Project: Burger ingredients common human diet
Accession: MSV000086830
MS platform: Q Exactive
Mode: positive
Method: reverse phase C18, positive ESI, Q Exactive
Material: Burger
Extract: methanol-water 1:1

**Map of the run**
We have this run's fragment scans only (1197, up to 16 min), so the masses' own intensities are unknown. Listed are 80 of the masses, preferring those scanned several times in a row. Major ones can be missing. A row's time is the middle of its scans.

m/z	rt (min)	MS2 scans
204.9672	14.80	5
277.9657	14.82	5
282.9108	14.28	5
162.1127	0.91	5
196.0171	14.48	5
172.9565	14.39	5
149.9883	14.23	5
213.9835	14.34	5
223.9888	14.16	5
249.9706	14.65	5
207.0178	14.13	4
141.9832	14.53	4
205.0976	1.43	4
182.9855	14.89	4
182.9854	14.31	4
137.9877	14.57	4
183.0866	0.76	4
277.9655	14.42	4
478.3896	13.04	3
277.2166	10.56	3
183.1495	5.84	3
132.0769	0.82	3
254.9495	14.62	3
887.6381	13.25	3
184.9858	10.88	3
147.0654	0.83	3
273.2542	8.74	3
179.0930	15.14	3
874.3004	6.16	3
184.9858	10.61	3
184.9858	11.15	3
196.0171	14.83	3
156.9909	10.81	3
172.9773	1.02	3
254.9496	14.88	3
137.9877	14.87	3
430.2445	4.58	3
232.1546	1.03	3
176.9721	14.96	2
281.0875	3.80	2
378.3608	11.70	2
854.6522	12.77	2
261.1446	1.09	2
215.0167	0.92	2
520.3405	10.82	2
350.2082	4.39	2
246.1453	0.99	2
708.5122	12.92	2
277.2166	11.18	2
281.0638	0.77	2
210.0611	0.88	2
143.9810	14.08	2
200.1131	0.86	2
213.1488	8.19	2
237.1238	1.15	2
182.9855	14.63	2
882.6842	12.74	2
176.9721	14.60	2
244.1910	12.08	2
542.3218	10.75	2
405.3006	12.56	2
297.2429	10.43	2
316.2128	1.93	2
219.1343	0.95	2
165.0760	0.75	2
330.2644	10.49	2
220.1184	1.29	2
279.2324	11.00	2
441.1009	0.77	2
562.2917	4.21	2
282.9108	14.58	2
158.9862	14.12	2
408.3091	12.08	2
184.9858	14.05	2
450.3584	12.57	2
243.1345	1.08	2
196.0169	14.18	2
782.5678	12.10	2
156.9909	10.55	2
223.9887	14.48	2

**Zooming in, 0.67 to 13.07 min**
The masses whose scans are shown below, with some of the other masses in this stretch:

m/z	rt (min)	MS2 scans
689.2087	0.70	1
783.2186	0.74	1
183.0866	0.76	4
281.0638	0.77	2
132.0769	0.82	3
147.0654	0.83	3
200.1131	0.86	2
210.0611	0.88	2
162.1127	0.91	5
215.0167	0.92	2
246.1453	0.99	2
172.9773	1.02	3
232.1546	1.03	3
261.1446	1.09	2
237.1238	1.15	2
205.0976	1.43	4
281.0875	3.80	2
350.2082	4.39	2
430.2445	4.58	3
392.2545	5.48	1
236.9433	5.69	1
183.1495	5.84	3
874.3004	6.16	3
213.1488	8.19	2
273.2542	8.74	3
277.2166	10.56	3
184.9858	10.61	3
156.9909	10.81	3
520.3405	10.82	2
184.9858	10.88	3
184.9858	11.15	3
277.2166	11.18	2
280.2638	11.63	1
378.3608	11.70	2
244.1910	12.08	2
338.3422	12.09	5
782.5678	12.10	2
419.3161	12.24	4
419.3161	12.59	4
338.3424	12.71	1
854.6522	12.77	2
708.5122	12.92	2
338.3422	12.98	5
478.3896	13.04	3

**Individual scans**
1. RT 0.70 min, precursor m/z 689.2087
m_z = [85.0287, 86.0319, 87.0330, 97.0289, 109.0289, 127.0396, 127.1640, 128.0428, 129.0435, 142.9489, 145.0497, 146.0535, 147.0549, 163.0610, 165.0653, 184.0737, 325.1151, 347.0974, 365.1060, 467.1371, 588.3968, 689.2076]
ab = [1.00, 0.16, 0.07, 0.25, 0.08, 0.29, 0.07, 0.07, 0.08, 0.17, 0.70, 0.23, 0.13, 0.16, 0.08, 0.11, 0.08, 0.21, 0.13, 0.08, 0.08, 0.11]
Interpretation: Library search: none. Formula: undetermined.

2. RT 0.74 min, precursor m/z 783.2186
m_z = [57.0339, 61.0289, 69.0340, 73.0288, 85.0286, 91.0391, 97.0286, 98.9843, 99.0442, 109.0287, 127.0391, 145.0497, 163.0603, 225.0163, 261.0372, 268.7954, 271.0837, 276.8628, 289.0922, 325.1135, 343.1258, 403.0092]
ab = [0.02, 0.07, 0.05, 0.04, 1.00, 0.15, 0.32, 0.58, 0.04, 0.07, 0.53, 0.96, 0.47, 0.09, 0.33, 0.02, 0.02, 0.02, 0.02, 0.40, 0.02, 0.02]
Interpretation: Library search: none. Formula: undetermined.

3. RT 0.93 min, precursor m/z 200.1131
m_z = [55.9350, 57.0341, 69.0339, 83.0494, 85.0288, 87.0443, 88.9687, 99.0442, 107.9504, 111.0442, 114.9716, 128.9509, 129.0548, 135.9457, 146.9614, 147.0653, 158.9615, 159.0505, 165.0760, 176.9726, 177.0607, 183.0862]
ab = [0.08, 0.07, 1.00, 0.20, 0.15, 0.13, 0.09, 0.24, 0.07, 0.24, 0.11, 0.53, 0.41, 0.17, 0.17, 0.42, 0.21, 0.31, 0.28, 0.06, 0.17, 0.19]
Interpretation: Tentatively Mannitol, OCC(O)C(O)C(O)C(O)CO or a related isomer (C6H14O6, [M+NH4]+). Estimated probability 0.53. Likely class: Organooxygen compounds.
Fragment ions: 57.0341 C3H5O+ | 69.0339 C4H5O+ | 83.0494 C5H7O+ | 85.0288 C4H5O2+ | 87.0443 C4H7O2+ | 99.0442 C5H7O2+ | 111.0442 C6H7O2+ | 129.0548 C6H9O3+ | 147.0653 C6H11O4+ (loss of 2 H2O + NH3) | 165.0760 C6H13O5+ (loss of H2O + NH3) | 183.0862 C6H15O6+ (loss of NH3)

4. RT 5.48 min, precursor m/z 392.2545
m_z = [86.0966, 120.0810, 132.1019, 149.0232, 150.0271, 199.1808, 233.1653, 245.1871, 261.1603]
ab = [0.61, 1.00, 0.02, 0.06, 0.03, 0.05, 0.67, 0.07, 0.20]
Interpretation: Tentatively Phe-Leu-Ile, CCC(C)C(NC(=O)C(CC(C)C)NC(=O)C(N)Cc1ccccc1)C(=O)O or a related isomer (C21H33N3O4, [M+H]+). Estimated probability 0.52. Likely class: Polypeptides.
Fragment ions: 86.0966 C5H12N+ | 120.0810 C8H10N+ | 149.0232 C8H5O3+ | 199.1808 C11H23N2O+ (loss of C10H11NO3) | 233.1653 C14H21N2O+ (loss of C7H13NO3) | 245.1871 C12H25N2O3+ (loss of C9H9NO) | 261.1603 C15H21N2O2+ (loss of C6H13NO2)

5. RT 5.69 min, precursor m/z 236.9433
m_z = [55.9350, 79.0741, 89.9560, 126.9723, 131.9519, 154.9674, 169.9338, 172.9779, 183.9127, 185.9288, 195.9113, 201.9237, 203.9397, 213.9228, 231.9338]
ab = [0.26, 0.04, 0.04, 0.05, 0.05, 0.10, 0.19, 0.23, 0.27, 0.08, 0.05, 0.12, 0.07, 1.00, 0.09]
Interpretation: Likely inorganic or metal-containing ion. Estimated probability 0.80.

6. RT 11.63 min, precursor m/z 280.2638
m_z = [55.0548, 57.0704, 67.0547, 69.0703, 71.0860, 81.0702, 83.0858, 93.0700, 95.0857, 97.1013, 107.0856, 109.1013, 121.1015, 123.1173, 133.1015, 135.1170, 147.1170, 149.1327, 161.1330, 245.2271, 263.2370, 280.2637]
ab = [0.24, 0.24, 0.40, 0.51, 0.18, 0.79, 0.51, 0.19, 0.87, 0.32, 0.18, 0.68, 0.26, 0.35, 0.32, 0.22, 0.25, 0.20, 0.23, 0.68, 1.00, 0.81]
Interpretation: A weak lead: FA 18:2 amide, C18H33NO, [M+H]+. Estimated probability 0.66.
Fragment ions: 55.0548 C4H7+ | 57.0704 C4H9+ | 67.0547 C5H7+ | 69.0703 C5H9+ | 71.0860 C5H11+ | 81.0702 C6H9+ (loss of C12H25NO) | 83.0858 C6H11+ (loss of C12H23NO) | 93.0700 C7H9+ (loss of C11H25NO) | 95.0857 C7H11+ (loss of C11H23NO) | 97.1013 C7H13+ (loss of C11H21NO) | 107.0856 C8H11+ (loss of C10H23NO) | 109.1013 C8H13+ (loss of C10H21NO) | 121.1015 C9H13+ (loss of C9H21NO) | 123.1173 C9H15+ (loss of C9H19NO) | 133.1015 C10H13+ | 135.1170 C10H15+ (loss of C8H19NO) | 147.1170 C11H15+ | 149.1327 C11H17+ (loss of C7H17NO) | 245.2271 C18H29+ (loss of H2O + NH3) | 263.2370 C18H31O+ (loss of NH3) | 280.2637 C18H34NO+ precursor

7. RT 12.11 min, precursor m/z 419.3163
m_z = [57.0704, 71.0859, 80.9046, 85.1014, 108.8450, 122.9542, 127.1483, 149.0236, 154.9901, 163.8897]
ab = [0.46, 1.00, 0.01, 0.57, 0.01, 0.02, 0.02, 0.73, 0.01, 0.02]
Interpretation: Precursor ion composition C26H43O4+; no structure assigned.
Fragment ions: 57.0704 C4H9+ | 71.0859 C5H11+ | 85.1014 C6H13+ | 149.0236 C8H5O3+

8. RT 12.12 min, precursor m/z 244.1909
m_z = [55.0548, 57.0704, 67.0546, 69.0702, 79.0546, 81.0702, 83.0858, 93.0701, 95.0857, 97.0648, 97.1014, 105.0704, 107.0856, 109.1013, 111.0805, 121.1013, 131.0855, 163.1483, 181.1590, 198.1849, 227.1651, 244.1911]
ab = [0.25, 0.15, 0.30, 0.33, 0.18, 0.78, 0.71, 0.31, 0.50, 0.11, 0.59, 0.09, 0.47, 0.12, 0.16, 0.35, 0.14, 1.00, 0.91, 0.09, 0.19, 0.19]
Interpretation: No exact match. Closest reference: Brassylic acid, O=C(O)CCCCCCCCCCCC(=O)O ([M+H]+ 245.1747), shifted by -0.9840 (+HN -O). (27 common, 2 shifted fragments) Ion C13H26NO3+, neutral C13H25NO3. Reads as O replaced by NH (such as acid to amide). The formula is firmer than the structure.
Fragment ions: 55.0548 C4H7+ (loss of C9H19NO3) | 57.0704 C4H9+ (loss of C9H17NO3) | 67.0546 C5H7+ (loss of C8H19NO3) | 69.0702 C5H9+ (loss of C8H17NO3) | 79.0546 C6H7+ | 81.0702 C6H9+ (loss of C7H17NO3) | 83.0858 C6H11+ (loss of C7H15NO3) | 93.0701 C7H9+ | 95.0857 C7H11+ (loss of C6H15NO3) | 97.0648 C6H9O+ (loss of C7H17NO2) | 97.1014 C7H13+ (loss of C6H13NO3) | 105.0704 C8H9+ | 107.0856 C8H11+ | 109.1013 C8H13+ (loss of C5H13NO3) | 111.0805 C7H11O+ (loss of C6H15NO2) | 121.1013 C9H13+ | 131.0855 C10H11+ | 163.1483 C12H19+ | 181.1590 C12H21O+ (loss of CH5NO2) | 198.1849 C12H24NO+ (loss of CH2O2) | 227.1651 C13H23O3+ (loss of NH3) | 244.1911 C13H26NO3+ precursor

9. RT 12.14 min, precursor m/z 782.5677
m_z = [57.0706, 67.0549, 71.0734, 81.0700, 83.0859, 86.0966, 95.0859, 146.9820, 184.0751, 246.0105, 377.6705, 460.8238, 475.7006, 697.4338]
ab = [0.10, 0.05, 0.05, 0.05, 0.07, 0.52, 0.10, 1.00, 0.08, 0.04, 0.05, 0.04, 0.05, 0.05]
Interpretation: Best ion formula, uncertain: C42H82NNaO8P+. Estimated probability 0.51. Likely class: Glycerophospholipids.
Fragment ions: 57.0706 C4H9+ | 67.0549 C5H7+ | 81.0700 C6H9+ | 83.0859 C6H11+ | 86.0966 C5H12N+ | 95.0859 C7H11+ | 146.9820 C2H5NaO4P+ | 184.0751 C12H10NO+

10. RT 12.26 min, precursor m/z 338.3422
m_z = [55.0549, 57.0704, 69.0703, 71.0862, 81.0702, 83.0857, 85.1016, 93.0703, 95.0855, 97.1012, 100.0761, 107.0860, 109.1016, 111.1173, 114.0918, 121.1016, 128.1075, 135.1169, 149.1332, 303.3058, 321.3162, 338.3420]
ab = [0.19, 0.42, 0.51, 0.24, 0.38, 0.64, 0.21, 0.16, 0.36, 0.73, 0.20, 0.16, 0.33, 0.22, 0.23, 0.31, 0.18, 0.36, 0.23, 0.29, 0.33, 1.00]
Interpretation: [M+H]+ of FA 22:1 amide, C22H43NO; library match, given at the level the spectrum supports. Belongs to fatty acid amide.
Fragment ions: 55.0549 C4H7+ | 57.0704 C4H9+ | 69.0703 C5H9+ | 71.0862 C5H11+ | 81.0702 C6H9+ | 83.0857 C6H11+ | 85.1016 C6H13+ | 93.0703 C7H9+ | 95.0855 C7H11+ | 97.1012 C7H13+ | 100.0761 C5H10NO+ | 107.0860 C8H11+ | 109.1016 C8H13+ | 111.1173 C8H15+ | 114.0918 C6H12NO+ | 121.1016 C9H13+ | 128.1075 C7H14NO+ | 135.1169 C10H15+ | 149.1332 C11H17+ | 303.3058 C22H39+ (loss of H2O + NH3) | 321.3162 C22H41O+ (loss of NH3) | 338.3420 C22H44NO+ precursor

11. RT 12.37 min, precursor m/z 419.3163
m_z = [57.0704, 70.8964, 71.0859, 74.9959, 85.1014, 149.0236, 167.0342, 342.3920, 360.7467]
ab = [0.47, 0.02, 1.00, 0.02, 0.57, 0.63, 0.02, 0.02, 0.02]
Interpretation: Level 4: C26H43O4+.
Fragment ions: 57.0704 C4H9+ | 71.0859 C5H11+ | 85.1014 C6H13+ | 149.0236 C8H5O3+

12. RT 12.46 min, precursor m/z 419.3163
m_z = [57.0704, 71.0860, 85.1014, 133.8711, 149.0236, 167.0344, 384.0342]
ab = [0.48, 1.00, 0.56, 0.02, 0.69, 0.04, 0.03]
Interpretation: The ion is best explained as C26H43O4+.
Fragment ions: 57.0704 C4H9+ | 71.0860 C5H11+ | 85.1014 C6H13+ | 149.0236 C8H5O3+

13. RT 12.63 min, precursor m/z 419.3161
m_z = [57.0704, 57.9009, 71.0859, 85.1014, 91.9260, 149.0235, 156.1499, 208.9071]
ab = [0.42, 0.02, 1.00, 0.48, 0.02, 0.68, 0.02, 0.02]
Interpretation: Level 4: C26H43O4+.
Fragment ions: 57.0704 C4H9+ | 71.0859 C5H11+ | 85.1014 C6H13+ | 149.0235 C8H5O3+

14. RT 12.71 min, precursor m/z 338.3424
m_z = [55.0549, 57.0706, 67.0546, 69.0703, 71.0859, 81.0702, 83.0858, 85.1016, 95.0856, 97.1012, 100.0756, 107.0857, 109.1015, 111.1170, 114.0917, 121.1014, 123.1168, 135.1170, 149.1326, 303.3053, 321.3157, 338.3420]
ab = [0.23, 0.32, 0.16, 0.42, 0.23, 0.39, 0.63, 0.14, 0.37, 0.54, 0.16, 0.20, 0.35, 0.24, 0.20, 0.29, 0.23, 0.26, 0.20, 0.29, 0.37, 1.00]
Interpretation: C22H43NO, seen as [M+H]+: FA 22:1 amide. Compound class: fatty acid amide.
Fragment ions: 55.0549 C4H7+ | 57.0706 C4H9+ | 67.0546 C5H7+ | 69.0703 C5H9+ | 71.0859 C5H11+ | 81.0702 C6H9+ | 83.0858 C6H11+ | 85.1016 C6H13+ | 95.0856 C7H11+ | 97.1012 C7H13+ | 100.0756 C5H10NO+ | 107.0857 C8H11+ | 109.1015 C8H13+ | 111.1170 C8H15+ | 114.0917 C6H12NO+ | 121.1014 C9H13+ | 123.1168 C9H15+ | 135.1170 C10H15+ | 149.1326 C11H17+ | 303.3053 C22H39+ (loss of H2O + NH3) | 321.3157 C22H41O+ (loss of NH3) | 338.3420 C22H44NO+ precursor

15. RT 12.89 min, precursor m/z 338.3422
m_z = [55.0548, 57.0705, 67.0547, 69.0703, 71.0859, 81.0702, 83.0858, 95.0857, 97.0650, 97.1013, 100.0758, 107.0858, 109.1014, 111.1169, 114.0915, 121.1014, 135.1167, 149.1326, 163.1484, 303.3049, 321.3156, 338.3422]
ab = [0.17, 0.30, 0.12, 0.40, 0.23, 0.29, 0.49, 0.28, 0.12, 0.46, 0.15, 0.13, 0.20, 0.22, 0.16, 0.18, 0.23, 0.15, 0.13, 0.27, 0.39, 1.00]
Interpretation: C22H43NO, seen as [M+H]+: FA 22:1 amide. Compound class: fatty acid amide.
Fragment ions: 55.0548 C4H7+ | 57.0705 C4H9+ | 67.0547 C5H7+ | 69.0703 C5H9+ | 71.0859 C5H11+ | 81.0702 C6H9+ | 83.0858 C6H11+ | 95.0857 C7H11+ | 97.0650 C6H9O+ | 97.1013 C7H13+ | 100.0758 C5H10NO+ | 107.0858 C8H11+ | 109.1014 C8H13+ | 111.1169 C8H15+ | 114.0915 C6H12NO+ | 121.1014 C9H13+ | 135.1167 C10H15+ | 149.1326 C11H17+ | 163.1484 C12H19+ | 303.3049 C22H39+ (loss of H2O + NH3) | 321.3156 C22H41O+ (loss of NH3) | 338.3422 C22H44NO+ precursor

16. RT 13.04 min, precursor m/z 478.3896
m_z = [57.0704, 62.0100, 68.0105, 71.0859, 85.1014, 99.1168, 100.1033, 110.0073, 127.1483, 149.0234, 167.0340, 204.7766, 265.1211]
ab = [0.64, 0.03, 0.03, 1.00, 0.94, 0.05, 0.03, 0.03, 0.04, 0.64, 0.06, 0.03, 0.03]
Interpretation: C29H52NO4+; most likely C29H48O4 as [M+NH4]+. No structure assigned. Estimated probability 0.92. Likely class: Benzene and substituted derivatives.
Fragment ions: 57.0704 C4H9+ | 71.0859 C5H11+ | 85.1014 C6H13+ | 99.1168 C7H15+ | 127.1483 C9H19+ | 149.0234 C8H5O3+ | 167.0340 C8H7O4+
Structure candidates for C29H48O4 [M+NH4]+, most likely first: 1-O-decyl 2-O-undecyl benzene-1,2-dicarboxylate, CCCCCCCCCCCOC(=O)c1ccccc1C(=O)OCCCCCCCCCC (0.16) | CC(C)CCCCCCCCOC(=O)c1ccccc1C(=O)OCCCCCCCC(C)C (0.04) | other (0.80)

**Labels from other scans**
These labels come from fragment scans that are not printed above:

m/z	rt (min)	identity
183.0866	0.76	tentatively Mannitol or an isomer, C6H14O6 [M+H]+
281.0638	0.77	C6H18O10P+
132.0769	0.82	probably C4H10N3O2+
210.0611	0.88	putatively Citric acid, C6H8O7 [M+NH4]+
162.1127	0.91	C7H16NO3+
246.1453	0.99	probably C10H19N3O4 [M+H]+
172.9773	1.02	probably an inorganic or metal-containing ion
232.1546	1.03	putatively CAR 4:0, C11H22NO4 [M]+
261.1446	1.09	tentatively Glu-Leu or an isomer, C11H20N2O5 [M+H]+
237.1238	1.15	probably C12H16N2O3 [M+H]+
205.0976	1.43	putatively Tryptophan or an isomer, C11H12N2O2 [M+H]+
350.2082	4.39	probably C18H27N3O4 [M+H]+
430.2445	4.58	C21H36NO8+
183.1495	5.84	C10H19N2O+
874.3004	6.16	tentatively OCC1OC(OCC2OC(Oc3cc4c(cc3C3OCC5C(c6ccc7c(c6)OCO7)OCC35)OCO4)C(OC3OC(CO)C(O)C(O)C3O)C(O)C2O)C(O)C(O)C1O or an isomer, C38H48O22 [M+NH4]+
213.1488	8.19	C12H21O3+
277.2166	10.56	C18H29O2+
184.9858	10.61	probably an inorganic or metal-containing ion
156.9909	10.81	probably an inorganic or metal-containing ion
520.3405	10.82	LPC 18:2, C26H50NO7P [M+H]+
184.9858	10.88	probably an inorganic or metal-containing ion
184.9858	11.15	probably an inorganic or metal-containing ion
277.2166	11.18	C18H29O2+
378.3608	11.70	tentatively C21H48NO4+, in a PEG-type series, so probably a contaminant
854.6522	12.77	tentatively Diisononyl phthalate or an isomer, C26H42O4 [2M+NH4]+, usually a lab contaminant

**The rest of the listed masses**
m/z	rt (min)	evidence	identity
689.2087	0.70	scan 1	not assigned
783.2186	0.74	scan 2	not assigned
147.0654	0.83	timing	probably [M+H-2H2O]+ of the molecule that gives 200.1131 (tentatively Mannitol or an isomer)
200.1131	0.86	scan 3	tentatively Mannitol or an isomer, C6H14O6 [M+NH4]+
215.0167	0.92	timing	probably [M+Na]+ of the molecule that gives 210.0611 (putatively Citric acid)
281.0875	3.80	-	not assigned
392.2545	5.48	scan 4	tentatively Phe-Leu-Ile or an isomer, C21H33N3O4 [M+H]+
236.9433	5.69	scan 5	probably an inorganic or metal-containing ion
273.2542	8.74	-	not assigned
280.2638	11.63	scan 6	tentatively FA 18:2 amide, C18H33NO [M+H]+
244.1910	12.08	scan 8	probably C13H25NO3 [M+H]+
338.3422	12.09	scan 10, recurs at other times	putatively FA 22:1 amide, C22H43NO [M+H]+, usually a lab contaminant (perhaps background, or a peak's tail)
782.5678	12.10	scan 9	tentatively C42H82NNaO8P+
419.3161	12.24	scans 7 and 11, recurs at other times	C26H43O4+ (perhaps background, or a peak's tail)
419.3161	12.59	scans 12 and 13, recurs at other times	C26H43O4+ (perhaps background, or a peak's tail)
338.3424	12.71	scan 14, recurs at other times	putatively FA 22:1 amide, C22H43NO [M+H]+, usually a lab contaminant (perhaps background, or a peak's tail)
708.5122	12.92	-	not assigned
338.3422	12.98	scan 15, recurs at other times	putatively FA 22:1 amide, C22H43NO [M+H]+, usually a lab contaminant (perhaps background, or a peak's tail)
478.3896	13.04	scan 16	probably C29H48O4 [M+NH4]+

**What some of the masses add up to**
- At 0.86 min, 2 masses probably come from one molecule, tentatively Mannitol or an isomer (C6H14O6): 200.1131 [M+NH4]+ and 147.0654 [M+H-2H2O]+.
- At 0.88 min, 2 masses probably come from one molecule, putatively Citric acid (C6H8O7): 210.0611 [M+NH4]+ and 215.0167 [M+Na]+.